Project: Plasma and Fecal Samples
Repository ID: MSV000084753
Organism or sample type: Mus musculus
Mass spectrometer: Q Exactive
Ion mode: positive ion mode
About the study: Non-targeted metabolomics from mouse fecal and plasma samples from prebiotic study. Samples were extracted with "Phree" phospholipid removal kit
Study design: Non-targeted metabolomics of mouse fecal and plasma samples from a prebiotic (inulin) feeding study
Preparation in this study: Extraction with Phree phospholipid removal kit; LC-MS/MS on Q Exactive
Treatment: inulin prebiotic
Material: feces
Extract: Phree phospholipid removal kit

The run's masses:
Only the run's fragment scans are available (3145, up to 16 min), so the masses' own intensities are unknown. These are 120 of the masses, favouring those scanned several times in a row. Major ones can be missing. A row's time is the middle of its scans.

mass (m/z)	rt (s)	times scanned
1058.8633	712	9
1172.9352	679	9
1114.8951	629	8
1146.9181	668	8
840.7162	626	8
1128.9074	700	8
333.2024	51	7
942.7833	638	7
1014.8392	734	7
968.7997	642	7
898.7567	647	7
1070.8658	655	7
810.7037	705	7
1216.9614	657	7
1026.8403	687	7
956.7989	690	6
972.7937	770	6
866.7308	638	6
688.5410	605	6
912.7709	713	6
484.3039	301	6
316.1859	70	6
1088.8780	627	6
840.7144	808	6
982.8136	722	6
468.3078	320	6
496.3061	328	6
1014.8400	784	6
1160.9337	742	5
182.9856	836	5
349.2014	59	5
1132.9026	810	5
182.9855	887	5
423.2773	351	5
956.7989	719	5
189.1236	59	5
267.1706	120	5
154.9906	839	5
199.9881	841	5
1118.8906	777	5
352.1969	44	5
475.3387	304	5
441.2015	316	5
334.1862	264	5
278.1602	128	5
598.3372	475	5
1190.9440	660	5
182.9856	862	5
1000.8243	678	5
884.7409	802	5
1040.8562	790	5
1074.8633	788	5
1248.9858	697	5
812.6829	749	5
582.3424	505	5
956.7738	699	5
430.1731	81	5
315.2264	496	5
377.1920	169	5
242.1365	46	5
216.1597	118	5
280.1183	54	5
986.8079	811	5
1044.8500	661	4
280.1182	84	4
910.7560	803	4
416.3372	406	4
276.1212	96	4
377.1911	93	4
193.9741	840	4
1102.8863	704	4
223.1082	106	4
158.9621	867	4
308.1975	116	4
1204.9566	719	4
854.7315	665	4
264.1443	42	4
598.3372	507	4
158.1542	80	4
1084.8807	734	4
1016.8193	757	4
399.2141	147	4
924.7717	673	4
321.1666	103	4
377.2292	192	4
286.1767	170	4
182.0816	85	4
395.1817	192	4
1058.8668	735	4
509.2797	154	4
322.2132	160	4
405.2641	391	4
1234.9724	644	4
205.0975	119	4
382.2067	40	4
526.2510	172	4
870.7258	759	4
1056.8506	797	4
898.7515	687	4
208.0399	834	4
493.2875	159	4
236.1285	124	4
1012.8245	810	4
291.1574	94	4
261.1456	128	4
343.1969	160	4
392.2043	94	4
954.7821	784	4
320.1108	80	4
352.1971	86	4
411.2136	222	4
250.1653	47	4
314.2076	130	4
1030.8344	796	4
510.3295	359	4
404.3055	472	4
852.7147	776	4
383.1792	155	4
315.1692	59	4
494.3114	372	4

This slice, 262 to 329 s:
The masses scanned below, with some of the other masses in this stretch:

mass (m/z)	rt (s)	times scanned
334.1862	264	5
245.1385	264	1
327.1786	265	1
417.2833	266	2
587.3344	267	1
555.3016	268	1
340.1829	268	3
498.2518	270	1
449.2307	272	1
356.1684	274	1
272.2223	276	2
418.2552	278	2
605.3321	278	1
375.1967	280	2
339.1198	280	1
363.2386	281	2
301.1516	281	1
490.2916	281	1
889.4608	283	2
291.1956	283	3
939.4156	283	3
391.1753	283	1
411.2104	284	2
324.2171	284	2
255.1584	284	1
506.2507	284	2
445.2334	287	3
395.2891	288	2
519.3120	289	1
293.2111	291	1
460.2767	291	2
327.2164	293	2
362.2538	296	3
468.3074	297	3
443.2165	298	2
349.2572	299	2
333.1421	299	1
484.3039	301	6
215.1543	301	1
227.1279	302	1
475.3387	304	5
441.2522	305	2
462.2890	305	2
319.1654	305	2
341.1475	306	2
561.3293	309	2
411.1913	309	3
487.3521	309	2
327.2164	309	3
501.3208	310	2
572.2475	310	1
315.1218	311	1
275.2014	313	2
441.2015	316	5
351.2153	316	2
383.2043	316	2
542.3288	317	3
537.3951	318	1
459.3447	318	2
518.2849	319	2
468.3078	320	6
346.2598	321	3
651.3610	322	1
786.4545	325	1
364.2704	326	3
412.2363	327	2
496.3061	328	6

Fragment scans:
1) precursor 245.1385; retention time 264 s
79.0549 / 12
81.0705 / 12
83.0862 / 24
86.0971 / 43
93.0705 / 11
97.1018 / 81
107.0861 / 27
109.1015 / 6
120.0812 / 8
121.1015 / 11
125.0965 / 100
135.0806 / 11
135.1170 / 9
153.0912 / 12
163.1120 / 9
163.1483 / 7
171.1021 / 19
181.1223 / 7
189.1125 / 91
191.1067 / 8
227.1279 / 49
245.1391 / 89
Precursor loses H2O to 227.1279, C6H10O5 to 83.0862. Fragments with one fitting formula: 171.1021 C9H15O3+, 135.1170 C10H15+, 125.0965 C8H13O+, 121.1015 C9H13+, 120.0812 C8H10N+, 109.1015 C8H13+, 107.0861 C8H11+, 97.1018 C7H13+, 93.0705 C7H9+, 86.0971 C5H12N+, 83.0862 C6H11+, 81.0705 C6H9+, 79.0549 C6H7+. No confident formula. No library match.

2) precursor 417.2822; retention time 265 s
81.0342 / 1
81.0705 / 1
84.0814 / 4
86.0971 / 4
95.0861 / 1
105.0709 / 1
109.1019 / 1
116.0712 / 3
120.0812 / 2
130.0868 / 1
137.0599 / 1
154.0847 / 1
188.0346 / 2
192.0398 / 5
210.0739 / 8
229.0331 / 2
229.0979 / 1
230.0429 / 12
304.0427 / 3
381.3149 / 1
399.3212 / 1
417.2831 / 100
Fragments with one fitting formula: 130.0868 C6H12NO2+, 120.0812 C8H10N+, 116.0712 C5H10NO2+, 109.1019 C8H13+, 105.0709 C8H9+, 95.0861 C7H11+, 86.0971 C5H12N+, 84.0814 C5H10N+, 81.0705 C6H9+, 81.0342 C5H5O+. No confident formula. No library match.

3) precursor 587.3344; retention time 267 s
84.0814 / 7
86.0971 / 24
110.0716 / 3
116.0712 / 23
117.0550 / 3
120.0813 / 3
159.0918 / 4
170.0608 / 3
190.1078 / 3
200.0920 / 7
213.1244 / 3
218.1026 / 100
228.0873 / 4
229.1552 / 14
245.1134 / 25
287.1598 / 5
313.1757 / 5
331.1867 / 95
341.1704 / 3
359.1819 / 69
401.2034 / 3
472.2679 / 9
Fragments with one fitting formula: 116.0712 C5H10NO2+, 86.0971 C5H12N+, 84.0814 C5H10N+. Formula candidates: C32H47N2O8+ 0.17. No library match.

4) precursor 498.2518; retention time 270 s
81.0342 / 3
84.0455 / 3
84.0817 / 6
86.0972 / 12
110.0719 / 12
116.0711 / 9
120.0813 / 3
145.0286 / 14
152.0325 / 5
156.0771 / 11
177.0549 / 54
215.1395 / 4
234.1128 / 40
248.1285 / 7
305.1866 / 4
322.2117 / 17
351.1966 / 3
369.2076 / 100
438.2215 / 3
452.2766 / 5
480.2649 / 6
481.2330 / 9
Fragments with one fitting formula: 156.0771 C6H10N3O2+, 116.0711 C5H10NO2+, 86.0972 C5H12N+, 84.0817 C5H10N+. No confident formula. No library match.

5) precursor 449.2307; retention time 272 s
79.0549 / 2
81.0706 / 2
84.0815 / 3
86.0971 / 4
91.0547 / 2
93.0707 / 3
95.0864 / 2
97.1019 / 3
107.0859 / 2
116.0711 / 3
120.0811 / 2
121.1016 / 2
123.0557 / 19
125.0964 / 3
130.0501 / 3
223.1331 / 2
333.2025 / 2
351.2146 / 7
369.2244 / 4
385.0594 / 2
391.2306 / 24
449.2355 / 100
Fragments with one fitting formula: 130.0501 C5H8NO3+, 125.0964 C8H13O+, 123.0557 C6H7N2O+, 121.1016 C9H13+, 120.0811 C8H10N+, 116.0711 C5H10NO2+, 107.0859 C8H11+, 97.1019 C7H13+, 95.0864 C7H11+, 93.0707 C7H9+, 91.0547 C7H7+, 86.0971 C5H12N+, 84.0815 C5H10N+, 81.0706 C6H9+, 79.0549 C6H7+. No confident formula. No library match.

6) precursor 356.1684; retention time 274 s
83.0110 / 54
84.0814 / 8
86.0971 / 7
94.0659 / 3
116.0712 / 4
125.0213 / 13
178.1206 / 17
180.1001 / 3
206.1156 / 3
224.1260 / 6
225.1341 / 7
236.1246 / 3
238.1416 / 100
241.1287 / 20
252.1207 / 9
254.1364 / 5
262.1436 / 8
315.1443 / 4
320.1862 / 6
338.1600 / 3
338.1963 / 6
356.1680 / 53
Fragments with one fitting formula: 86.0971 C5H12N+, 84.0814 C5H10N+. Formula candidates: C15H27NNaO7+ 0.27. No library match.

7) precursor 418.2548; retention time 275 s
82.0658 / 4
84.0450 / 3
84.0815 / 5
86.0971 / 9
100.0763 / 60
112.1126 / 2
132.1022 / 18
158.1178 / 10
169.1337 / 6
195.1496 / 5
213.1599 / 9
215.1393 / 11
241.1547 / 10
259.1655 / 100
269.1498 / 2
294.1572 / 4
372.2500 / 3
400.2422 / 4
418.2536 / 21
Best ion formula, uncertain: C19H36N3O7+.
Annotated peaks: 82.0658: C5H8N+ | 84.0815: C5H10N+ | 86.0971: C5H12N+ | 100.0763: C5H10NO+ | 132.1022: C6H14NO2+ | 158.1178: C8H16NO2+ | 169.1337: C9H17N2O+ | 195.1496: C11H19N2O+ | 213.1599: C11H21N2O2+ | 215.1393: C10H19N2O3+ | 241.1547: C12H21N2O3+ (loss of C7H15NO4) | 259.1655: C12H23N2O4+ (loss of C7H13NO3) | 418.2536: precursor

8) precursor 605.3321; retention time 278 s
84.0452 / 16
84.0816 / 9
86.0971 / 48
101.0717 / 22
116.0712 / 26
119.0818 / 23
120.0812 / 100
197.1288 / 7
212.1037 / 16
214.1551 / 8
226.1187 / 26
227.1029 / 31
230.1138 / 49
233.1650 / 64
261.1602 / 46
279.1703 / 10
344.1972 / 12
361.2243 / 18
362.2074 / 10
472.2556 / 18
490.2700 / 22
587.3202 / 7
Fragments with one fitting formula: 120.0812 C8H10N+, 119.0818 C4H11N2O2+, 116.0712 C5H10NO2+, 101.0717 C4H9N2O+, 86.0971 C5H12N+, 84.0816 C5H10N+, 84.0452 C4H6NO+. No confident formula. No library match.

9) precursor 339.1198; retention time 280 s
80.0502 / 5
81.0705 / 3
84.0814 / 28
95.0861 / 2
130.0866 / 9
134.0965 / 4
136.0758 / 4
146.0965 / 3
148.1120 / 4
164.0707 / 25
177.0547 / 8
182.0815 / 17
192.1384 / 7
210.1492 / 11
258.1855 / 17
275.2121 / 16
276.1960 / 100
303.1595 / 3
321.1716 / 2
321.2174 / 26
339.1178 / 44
Fragments with one fitting formula: 130.0866 C6H12NO2+, 84.0814 C5H10N+. No confident formula. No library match.

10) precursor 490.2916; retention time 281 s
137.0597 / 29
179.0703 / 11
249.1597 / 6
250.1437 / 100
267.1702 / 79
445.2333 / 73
Best ion formula, uncertain: C26H40N3O6+.
Annotated peaks: 137.0597: C8H9O2+ | 179.0703: C10H11O3+ | 249.1597: C14H21N2O2+ | 250.1437: C14H20NO3+ | 267.1702: C14H23N2O3+ | 445.2333: C24H33N2O6+ (loss of C2H7N)

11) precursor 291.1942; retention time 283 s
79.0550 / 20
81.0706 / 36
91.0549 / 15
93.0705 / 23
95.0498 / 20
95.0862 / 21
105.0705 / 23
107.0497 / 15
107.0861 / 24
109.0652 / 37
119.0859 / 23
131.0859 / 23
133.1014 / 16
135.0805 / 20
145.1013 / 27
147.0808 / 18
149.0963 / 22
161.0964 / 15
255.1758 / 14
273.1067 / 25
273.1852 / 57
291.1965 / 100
Precursor loses H2O to 273.1852. Fragments with one fitting formula: 145.1013 C11H13+, 133.1014 C10H13+, 131.0859 C10H11+, 119.0859 C9H11+, 109.0652 C7H9O+, 107.0861 C8H11+, 107.0497 C7H7O+, 105.0705 C8H9+, 95.0862 C7H11+, 95.0498 C6H7O+, 93.0705 C7H9+, 91.0549 C7H7+, 81.0706 C6H9+, 79.0550 C6H7+. No confident formula. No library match.

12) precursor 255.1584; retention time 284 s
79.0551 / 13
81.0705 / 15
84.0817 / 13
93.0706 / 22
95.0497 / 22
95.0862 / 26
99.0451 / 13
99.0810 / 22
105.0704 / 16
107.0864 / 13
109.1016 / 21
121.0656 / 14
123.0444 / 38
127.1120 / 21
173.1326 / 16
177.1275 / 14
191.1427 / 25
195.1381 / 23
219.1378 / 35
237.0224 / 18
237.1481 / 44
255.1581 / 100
Precursor loses H2O to 237.1481, 2 H2O to 219.1378, C2H4O2 to 195.1381, CH2O2 + H2O to 191.1427. Fragments with one fitting formula: 127.1120 C8H15O+, 123.0444 C7H7O2+, 121.0656 C8H9O+, 109.1016 C8H13+, 107.0864 C8H11+, 105.0704 C8H9+, 99.0810 C6H11O+, 99.0451 C5H7O2+, 95.0862 C7H11+, 95.0497 C6H7O+, 93.0706 C7H9+, 84.0817 C5H10N+, 81.0705 C6H9+, 79.0551 C6H7+. No confident formula. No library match.

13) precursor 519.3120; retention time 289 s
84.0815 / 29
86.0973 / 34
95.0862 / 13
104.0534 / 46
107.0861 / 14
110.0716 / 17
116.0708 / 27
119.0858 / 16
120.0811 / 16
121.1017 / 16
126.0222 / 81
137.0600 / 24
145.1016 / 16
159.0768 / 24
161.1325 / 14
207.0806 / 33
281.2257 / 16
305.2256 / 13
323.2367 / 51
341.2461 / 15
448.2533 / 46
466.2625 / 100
Best ion formula, uncertain: C25H47N2O7S+. A better scan would help confirm this.
Annotated peaks: 84.0815: C5H10N+ | 86.0973: C5H12N+ | 95.0862: C7H11+ | 104.0534: C4H10NS+ | 107.0861: C8H11+ | 116.0708: C5H10NO2+ | 119.0858: C9H11+ | 120.0811: C8H10N+ | 121.1017: C9H13+ | 126.0222: C2H8NO3S+ | 137.0600: C8H9O2+ | 145.1016: C11H13+ | 159.0768: C6H11N2O3+ | 161.1325: C12H17+ | 281.2257: C21H29+ | 448.2533: C25H38NO4S+ | 466.2625: C25H40NO5S+ (loss of 2 H2O + NH3)
Chance of each structure for C25H43NO7S [M+NH4]+: 10% CC(CC(=O)NCCS(=O)(=O)O)C1CCC2C3C(O)CC4CC(O)CCC4(C)C3CC(O)C12C | 8% CC(CC(=O)NCCS(=O)(=O)O)C1CCC2C3C(O)C(O)C4CC(O)CCC4(C)C3CCC12C (in silico) | 82% none of these

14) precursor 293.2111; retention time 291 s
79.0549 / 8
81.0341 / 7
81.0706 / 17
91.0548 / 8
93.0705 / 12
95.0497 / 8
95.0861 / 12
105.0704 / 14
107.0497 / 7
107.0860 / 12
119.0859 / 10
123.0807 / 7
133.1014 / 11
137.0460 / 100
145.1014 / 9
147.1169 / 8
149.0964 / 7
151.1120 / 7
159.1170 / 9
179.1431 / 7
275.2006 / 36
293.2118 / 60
Ion formula C18H29O3+; adduct and structure open. Likely class: Fatty Acyls.
Annotated peaks: 79.0549: C6H7+ | 81.0341: C5H5O+ | 81.0706: C6H9+ | 91.0548: C7H7+ | 93.0705: C7H9+ | 95.0497: C6H7O+ (loss of C12H22O2) | 95.0861: C7H11+ (loss of C11H18O3) | 105.0704: C8H9+ (loss of C10H20O3) | 107.0497: C7H7O+ (loss of C11H22O2) | 107.0860: C8H11+ (loss of C10H18O3) | 119.0859: C9H11+ (loss of C9H18O3) | 123.0807: C8H11O+ (loss of C10H18O2) | 133.1014: C10H13+ (loss of C8H16O3) | 145.1014: C11H13+ (loss of C7H16O3) | 147.1169: C11H15+ (loss of C7H14O3) | 149.0964: C10H13O+ (loss of C8H16O2) | 151.1120: C10H15O+ (loss of C8H14O2) | 159.1170: C12H15+ (loss of C6H14O3) | 179.1431: C12H19O+ (loss of C6H10O2) | 275.2006: C18H27O2+ (loss of H2O) | 293.2118: precursor

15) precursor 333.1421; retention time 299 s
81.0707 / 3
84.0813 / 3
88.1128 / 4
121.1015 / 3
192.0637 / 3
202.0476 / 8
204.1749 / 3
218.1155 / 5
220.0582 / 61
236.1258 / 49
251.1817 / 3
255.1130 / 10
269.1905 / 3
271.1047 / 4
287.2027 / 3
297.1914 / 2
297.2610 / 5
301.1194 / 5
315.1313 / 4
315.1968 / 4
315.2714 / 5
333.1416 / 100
Best ion formula, uncertain: C15H20F3N2O3+. This spectrum alone may not be enough to confirm it.
Annotated peaks: 81.0707: C6H9+ | 84.0813: C5H10N+ | 88.1128: C5H14N+ | 121.1015: C9H13+ | 192.0637: C8H9F3NO+ (loss of C7H11NO2) | 218.1155: C11H15F3N+ (loss of C4H5NO3) | 271.1047: C13H14F3N2O+ (loss of C2H6O2) | 315.1313: C15H18F3N2O2+ (loss of H2O) | 333.1416: precursor
Chance of each structure for C15H19F3N2O3 [M+H]+: 37% Flecainide meta-O-dealkylated, O=C(NCC1CCCCN1)c1cc(O)ccc1OCC(F)(F)F | 63% none of these

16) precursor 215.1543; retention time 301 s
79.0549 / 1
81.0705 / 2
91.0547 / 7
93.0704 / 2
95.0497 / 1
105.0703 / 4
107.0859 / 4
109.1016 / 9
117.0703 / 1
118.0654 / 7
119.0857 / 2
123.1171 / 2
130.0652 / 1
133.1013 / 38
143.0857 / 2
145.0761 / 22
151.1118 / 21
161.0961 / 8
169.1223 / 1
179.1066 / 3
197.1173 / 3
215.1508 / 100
Fragments with one fitting formula: 145.0761 C9H9N2+, 133.1013 C10H13+, 118.0654 C8H8N+, 109.1016 C8H13+, 107.0859 C8H11+, 105.0703 C8H9+, 91.0547 C7H7+, 81.0705 C6H9+. No confident formula. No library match.

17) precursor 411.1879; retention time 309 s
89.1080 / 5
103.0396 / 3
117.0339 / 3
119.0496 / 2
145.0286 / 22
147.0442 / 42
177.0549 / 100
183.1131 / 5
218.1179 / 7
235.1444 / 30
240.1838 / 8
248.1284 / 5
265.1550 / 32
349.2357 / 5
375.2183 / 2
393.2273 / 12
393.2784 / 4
Formula candidates: C18H27N4O7+ 0.14. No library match.

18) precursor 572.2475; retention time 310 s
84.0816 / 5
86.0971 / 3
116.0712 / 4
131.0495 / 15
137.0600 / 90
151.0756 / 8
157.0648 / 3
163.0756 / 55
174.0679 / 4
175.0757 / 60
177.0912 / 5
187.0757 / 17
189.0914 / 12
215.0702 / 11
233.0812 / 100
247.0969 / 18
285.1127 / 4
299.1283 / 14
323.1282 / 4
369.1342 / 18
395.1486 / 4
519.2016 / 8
Fragments with one fitting formula: 84.0816 C5H10N+. Formula candidates: C30H38NO10+ 0.10. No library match.

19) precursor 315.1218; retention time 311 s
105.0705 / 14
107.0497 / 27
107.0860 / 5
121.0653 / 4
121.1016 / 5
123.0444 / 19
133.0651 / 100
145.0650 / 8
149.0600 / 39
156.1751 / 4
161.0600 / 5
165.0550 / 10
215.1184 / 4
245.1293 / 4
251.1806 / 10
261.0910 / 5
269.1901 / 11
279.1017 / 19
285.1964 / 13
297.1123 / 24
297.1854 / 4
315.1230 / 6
Likely formula C18H18O5 ([M+H]+, ion C18H19O5+). Likely class: Furanoid lignans.
Annotated peaks: 105.0705: C8H9+ | 107.0497: C7H7O+ | 107.0860: C8H11+ | 121.0653: C8H9O+ (loss of C10H10O4) | 121.1016: C9H13+ (loss of C9H6O5) | 123.0444: C7H7O2+ (loss of C11H12O3) | 133.0651: C9H9O+ (loss of C9H10O4) | 145.0650: C10H9O+ (loss of C8H10O4) | 149.0600: C9H9O2+ (loss of C9H10O3) | 161.0600: C10H9O2+ (loss of C8H10O3) | 165.0550: C9H9O3+ (loss of C9H10O2) | 261.0910: C18H13O2+ (loss of 3 H2O) | 279.1017: C18H15O3+ (loss of 2 H2O) | 297.1123: C18H17O4+ (loss of H2O) | 315.1230: precursor
Chance of each structure for C18H18O5 [M+H]+: 26% 5-Hydroxyenterolactone, O=C1OCC(Cc2cccc(O)c2)C1Cc1cc(O)cc(O)c1 | 10% 4'-Hydroxyenterolactone, O=C1OCC(Cc2ccc(O)c(O)c2)C1Cc1cccc(O)c1 | 8% 4-Hydroxyenterolactone, O=C1OCC(Cc2cccc(O)c2)C1Cc1ccc(O)c(O)c1 | 4% 6'-Hydroxyenterolactone, O=C1OCC(Cc2cc(O)ccc2O)C1Cc1cccc(O)c1 | 4% 6-Hydroxyenterolactone, O=C1OCC(Cc2cccc(O)c2)C1Cc1cc(O)ccc1O | 48% none of these

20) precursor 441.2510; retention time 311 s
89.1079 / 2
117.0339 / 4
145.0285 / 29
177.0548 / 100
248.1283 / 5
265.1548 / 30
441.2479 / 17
Formula candidates: C24H33N4O4+ 0.14. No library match.

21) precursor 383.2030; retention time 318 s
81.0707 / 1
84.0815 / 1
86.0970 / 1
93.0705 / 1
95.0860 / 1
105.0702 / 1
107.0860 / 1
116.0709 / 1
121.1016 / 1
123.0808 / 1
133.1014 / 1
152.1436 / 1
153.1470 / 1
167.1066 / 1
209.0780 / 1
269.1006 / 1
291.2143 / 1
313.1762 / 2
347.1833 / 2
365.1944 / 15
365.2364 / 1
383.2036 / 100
Likely formula C18H32O7 ([M+Na]+, ion C18H32NaO7+).
Annotated peaks: 81.0707: C6H9+ | 93.0705: C7H9+ | 95.0860: C7H11+ | 105.0702: C8H9+ | 107.0860: C8H11+ | 121.1016: C9H13+ | 123.0808: C8H11O+ | 133.1014: C10H13+ | 167.1066: C10H15O2+ | 209.0780: C9H14NaO4+ (loss of C9H18O3) | 269.1006: C11H18NaO6+ (loss of C7H14O) | 365.1944: C18H30NaO6+ (loss of H2O) | 383.2036: precursor

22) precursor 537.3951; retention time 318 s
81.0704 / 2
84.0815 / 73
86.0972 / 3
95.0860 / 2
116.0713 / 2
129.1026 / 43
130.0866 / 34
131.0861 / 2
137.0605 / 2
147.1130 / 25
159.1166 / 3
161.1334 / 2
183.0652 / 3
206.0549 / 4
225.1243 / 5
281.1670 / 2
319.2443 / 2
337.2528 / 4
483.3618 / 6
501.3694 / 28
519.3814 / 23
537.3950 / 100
Fragments with one fitting formula: 147.1130 C6H15N2O2+, 130.0866 C6H12NO2+, 129.1026 C6H13N2O+, 84.0815 C5H10N+. No confident formula. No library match.

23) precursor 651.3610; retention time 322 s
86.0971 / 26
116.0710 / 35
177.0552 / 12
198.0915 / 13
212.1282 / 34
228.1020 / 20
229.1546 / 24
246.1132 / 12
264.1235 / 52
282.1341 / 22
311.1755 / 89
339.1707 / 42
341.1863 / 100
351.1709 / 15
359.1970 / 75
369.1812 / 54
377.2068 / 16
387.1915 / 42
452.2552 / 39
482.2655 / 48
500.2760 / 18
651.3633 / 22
Best ion formula, uncertain: C32H51N4O10+.
Annotated peaks: 86.0971: C5H12N+ | 116.0710: C5H10NO2+ | 177.0552: C10H9O3+ | 198.0915: C13H12NO+ | 212.1282: C11H18NO3+ | 228.1020: C14H14NO2+ | 229.1546: C11H21N2O3+ | 246.1132: C14H16NO3+ | 264.1235: C14H18NO4+ | 282.1341: C14H20NO5+ | 311.1755: C19H23N2O2+ | 339.1707: C20H23N2O3+ | 341.1863: C20H25N2O3+ | 351.1709: C21H23N2O3+ | 359.1970: C20H27N2O4+ | 369.1812: C21H25N2O4+ | 377.2068: C20H29N2O5+ | 387.1915: C21H27N2O5+ | 452.2552: C28H36O5+• | 500.2760: C27H38N3O6+ (loss of C5H13NO4) | 651.3633: precursor

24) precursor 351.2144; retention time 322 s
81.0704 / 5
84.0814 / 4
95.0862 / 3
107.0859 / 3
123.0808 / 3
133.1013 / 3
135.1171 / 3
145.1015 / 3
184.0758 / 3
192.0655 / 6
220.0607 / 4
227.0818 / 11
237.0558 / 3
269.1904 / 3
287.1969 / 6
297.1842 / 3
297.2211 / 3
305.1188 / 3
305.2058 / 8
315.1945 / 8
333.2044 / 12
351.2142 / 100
Precursor loses H2O to 333.2044, 2 H2O to 315.1945, 3 H2O to 297.1842. Fragments with one fitting formula: 145.1015 C11H13+, 135.1171 C10H15+, 133.1013 C10H13+, 123.0808 C8H11O+, 107.0859 C8H11+, 95.0862 C7H11+, 84.0814 C5H10N+, 81.0704 C6H9+. No confident formula. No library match.

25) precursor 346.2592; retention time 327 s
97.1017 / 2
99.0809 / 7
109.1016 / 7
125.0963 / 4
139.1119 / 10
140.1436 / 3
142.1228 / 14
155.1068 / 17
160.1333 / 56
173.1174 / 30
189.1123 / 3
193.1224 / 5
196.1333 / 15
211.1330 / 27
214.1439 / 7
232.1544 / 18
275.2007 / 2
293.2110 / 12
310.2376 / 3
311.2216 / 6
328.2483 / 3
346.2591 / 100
Ion formula C18H36NO5+; adduct and structure open.
Annotated peaks: 97.1017: C7H13+ | 99.0809: C6H11O+ | 109.1016: C8H13+ | 125.0963: C8H13O+ | 139.1119: C9H15O+ | 140.1436: C9H18N+ | 142.1228: C8H16NO+ | 155.1068: C9H15O2+ (loss of C9H21NO3) | 160.1333: C8H18NO2+ (loss of C10H18O3) | 173.1174: C9H17O3+ (loss of C9H19NO2) | 189.1123: C9H17O4+ (loss of C9H19NO) | 214.1439: C11H20NO3+ (loss of C7H16O2) | 232.1544: C11H22NO4+ (loss of C7H14O) | 293.2110: C18H29O3+ (loss of 2 H2O + NH3) | 310.2376: C18H32NO3+ (loss of 2 H2O) | 311.2216: C18H31O4+ (loss of H2O + NH3) | 328.2483: C18H34NO4+ (loss of H2O) | 346.2591: precursor

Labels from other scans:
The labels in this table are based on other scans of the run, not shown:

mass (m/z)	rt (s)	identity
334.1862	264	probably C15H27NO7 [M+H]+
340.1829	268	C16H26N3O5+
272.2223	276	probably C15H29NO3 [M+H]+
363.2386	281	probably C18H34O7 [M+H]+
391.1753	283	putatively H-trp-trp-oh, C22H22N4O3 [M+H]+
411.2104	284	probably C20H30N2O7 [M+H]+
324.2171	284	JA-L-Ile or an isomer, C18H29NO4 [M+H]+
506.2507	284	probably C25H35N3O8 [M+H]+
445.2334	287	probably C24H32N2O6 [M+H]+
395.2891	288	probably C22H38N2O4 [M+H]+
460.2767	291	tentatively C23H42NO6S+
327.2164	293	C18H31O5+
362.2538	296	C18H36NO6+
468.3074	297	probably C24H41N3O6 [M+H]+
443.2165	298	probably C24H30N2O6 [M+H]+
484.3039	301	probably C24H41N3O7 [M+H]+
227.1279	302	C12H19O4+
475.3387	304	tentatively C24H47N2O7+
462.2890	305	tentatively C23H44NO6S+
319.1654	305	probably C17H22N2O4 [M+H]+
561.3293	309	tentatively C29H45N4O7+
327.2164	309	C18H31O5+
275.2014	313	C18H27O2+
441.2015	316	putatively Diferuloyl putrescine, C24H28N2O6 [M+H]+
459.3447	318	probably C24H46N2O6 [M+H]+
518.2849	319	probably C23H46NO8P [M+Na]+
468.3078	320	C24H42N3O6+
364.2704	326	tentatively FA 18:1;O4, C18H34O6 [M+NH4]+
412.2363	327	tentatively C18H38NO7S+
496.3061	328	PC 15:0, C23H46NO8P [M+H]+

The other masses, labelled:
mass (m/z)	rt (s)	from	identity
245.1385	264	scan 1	unassigned
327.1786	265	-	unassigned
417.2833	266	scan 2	unassigned
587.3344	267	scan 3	unassigned
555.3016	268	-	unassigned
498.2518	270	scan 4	unassigned
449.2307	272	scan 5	unassigned
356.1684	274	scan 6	unassigned
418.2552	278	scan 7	tentatively C19H36N3O7+
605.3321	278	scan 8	unassigned
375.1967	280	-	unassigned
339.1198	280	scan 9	unassigned
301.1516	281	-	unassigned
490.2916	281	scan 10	tentatively C26H40N3O6+
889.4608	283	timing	probably [2M+H]+ of the molecule that gives 445.2334 (C24H32N2O6)
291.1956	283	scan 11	unassigned
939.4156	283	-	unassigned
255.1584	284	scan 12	unassigned
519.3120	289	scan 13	tentatively C25H47N2O7S+
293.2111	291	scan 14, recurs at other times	C18H29O3+ (perhaps background, or a peak's tail)
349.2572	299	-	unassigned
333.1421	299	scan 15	tentatively C15H20F3N2O3+
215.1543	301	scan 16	unassigned
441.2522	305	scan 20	unassigned
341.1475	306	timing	probably [M+Na]+ of the molecule that gives 319.1654 (C17H22N2O4)
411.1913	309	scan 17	unassigned
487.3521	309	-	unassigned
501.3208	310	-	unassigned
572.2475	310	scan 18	unassigned
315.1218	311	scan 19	probably C18H18O5 [M+H]+
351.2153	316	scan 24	unassigned
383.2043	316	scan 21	probably C18H32O7 [M+Na]+
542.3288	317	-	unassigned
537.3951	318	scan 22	unassigned
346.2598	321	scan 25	C18H36NO5+
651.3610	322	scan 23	tentatively C32H51N4O10+
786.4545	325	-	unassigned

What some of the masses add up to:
- At 287 s, 2 masses probably come from one molecule, C24H32N2O6: 445.2334 [M+H]+ and 889.4608 [2M+H]+.
- At 305 s, 2 masses probably come from one molecule, C17H22N2O4: 319.1654 [M+H]+ and 341.1475 [M+Na]+.